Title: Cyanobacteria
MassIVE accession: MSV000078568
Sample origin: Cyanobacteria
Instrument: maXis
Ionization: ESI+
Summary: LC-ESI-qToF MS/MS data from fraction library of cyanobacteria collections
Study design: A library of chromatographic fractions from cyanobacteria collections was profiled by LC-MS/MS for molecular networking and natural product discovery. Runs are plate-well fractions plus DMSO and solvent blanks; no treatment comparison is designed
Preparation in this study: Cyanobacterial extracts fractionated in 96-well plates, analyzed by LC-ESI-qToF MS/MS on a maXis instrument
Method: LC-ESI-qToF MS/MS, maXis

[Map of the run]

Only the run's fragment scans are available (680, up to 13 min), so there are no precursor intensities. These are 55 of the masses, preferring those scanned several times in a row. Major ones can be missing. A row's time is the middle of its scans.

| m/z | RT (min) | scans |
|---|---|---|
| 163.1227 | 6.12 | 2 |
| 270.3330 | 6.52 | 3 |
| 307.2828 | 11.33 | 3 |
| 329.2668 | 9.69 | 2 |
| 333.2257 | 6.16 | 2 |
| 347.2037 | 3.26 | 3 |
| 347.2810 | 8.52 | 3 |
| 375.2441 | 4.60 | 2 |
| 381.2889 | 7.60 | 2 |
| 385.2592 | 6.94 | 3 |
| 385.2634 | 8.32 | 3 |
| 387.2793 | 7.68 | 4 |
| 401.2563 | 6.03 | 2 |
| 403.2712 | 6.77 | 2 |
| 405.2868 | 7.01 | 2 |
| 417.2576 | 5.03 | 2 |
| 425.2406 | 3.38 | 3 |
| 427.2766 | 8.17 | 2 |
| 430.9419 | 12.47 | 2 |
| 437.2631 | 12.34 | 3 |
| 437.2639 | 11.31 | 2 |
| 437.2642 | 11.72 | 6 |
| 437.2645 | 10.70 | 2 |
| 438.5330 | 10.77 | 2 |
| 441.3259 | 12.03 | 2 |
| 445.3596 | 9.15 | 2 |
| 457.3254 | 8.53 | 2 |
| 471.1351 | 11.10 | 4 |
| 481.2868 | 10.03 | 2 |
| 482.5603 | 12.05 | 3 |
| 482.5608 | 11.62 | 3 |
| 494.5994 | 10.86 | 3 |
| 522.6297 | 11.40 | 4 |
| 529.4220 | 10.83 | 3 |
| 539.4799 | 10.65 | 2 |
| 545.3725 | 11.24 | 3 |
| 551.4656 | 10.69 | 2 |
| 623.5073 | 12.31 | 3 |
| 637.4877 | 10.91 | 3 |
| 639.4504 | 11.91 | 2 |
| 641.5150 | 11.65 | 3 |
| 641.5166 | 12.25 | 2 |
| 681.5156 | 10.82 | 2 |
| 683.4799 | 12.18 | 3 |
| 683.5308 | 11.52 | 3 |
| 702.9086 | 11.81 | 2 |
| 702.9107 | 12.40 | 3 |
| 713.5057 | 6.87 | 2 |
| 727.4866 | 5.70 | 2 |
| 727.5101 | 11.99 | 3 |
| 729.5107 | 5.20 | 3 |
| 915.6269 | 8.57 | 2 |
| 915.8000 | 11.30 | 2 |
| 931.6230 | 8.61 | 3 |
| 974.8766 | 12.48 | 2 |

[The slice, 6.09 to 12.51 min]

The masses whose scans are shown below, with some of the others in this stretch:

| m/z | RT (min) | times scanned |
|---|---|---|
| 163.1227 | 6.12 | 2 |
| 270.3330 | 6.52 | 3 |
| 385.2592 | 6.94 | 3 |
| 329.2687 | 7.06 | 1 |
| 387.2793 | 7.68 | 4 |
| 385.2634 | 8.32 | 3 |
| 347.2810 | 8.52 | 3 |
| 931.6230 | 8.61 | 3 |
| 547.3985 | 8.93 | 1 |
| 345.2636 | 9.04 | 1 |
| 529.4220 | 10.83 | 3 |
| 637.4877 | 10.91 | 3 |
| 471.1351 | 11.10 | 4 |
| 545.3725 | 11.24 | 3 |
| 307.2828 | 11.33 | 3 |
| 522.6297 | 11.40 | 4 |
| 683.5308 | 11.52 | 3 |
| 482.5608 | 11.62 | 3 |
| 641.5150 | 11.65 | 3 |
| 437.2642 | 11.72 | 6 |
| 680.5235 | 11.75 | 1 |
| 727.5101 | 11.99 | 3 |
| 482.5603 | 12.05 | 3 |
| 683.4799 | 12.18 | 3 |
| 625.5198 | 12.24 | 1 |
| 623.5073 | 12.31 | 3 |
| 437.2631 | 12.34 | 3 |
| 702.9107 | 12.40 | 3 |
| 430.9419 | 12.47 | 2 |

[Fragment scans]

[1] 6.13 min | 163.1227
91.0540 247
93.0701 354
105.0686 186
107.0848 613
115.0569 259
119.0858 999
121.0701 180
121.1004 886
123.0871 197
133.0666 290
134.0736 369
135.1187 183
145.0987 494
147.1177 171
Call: Tentative composition C10H15N2+.

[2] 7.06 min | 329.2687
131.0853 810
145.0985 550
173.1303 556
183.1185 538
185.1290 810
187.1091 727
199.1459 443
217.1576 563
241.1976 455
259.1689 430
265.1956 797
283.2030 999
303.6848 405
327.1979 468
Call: Tentative composition C19H37O4+. This scan alone may not settle the call. Much of the strong signal is not assigned to this ion.

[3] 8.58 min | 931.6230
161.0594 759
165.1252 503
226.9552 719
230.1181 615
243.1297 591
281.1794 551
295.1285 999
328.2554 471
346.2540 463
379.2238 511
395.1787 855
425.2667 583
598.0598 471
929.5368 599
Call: Tentative composition C52H87N2O12+. Estimated probability 0.57.
Fragment ions:
- 161.0594 C10H9O2+
- 165.1252 C6H17N2O3+
- 230.1181 C14H16NO2+
- 295.1285 C14H19N2O5+
- 346.2540 C25H32N+

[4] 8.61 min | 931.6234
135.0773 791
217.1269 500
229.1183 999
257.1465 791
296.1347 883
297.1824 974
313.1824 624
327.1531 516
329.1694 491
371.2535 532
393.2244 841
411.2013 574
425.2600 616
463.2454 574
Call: Tentative composition C52H87N2O12+. Estimated probability 0.58.
Fragment ions:
- 135.0773 C4H11N2O3+
- 229.1183 C10H17N2O4+
- 257.1465 C12H21N2O4+
- 296.1347 C11H22NO8+
- 327.1531 C15H23N2O6+
- 329.1694 C15H25N2O6+

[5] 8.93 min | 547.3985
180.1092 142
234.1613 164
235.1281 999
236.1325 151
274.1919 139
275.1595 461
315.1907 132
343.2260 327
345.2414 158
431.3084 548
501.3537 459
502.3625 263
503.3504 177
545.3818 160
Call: Tentative composition C33H55O6+. This scan alone may not settle the call. Much of the strong signal is not assigned to this ion.

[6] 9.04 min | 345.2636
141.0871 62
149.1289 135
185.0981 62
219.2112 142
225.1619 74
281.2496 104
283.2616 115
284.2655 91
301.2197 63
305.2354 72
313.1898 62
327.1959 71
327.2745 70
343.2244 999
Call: Tentative composition C19H37O5+.

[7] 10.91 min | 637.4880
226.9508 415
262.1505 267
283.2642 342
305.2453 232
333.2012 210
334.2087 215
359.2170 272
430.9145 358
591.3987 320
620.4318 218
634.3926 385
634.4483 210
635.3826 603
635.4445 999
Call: Tentative composition C39H66NaO5+. Another ion of the same compound would help confirm this. Much of the strong signal is not assigned to this ion.

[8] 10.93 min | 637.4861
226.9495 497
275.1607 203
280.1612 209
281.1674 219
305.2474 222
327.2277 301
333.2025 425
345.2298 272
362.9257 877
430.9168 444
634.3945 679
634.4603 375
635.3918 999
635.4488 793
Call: Tentative composition C39H66NaO5+. Another ion of the same compound would help confirm this. Much of the strong signal is not assigned to this ion.

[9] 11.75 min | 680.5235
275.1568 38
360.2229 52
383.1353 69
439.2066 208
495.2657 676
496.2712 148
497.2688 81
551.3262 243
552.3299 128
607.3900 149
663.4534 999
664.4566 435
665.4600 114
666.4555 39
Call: Likely inorganic or metal-containing ion. This scan alone may not settle the call. Estimated probability 0.62.

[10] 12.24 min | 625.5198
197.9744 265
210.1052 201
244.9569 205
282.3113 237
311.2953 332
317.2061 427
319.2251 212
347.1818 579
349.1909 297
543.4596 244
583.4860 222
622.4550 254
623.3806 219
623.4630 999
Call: Tentative composition C41H69O4+. Much of the strong signal is not assigned to this ion.

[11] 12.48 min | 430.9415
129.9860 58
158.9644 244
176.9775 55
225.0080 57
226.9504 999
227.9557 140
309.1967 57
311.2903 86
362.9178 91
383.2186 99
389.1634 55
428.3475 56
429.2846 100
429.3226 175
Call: Likely inorganic or metal-containing ion. This scan alone may not settle the call. Estimated probability 0.73.

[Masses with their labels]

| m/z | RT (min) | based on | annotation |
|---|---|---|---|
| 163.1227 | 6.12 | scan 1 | tentatively C10H15N2+ |
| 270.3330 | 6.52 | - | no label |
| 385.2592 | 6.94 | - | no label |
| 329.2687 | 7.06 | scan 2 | tentatively C19H37O4+ (the spectrum may be mixed) |
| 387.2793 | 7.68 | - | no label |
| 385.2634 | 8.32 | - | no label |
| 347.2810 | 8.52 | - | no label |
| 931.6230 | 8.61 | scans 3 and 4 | tentatively C52H87N2O12+ |
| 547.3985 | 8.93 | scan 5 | tentatively C33H55O6+ (the spectrum may be mixed) |
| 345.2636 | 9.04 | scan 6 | tentatively C19H37O5+ |
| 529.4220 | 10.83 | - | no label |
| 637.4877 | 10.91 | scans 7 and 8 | tentatively C39H66NaO5+ (the spectrum may be mixed) |
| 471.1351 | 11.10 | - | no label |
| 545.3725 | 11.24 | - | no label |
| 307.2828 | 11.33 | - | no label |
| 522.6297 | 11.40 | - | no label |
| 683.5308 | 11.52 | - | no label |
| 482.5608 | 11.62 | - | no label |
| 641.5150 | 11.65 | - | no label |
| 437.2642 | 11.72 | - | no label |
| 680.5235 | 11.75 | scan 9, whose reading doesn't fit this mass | no label |
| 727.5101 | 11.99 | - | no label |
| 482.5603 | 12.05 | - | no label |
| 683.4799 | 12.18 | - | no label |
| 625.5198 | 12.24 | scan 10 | tentatively C41H69O4+ (the spectrum may be mixed) |
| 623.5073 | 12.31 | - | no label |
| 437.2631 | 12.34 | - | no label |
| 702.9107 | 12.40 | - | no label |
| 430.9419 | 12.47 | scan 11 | probably an inorganic or metal-containing ion |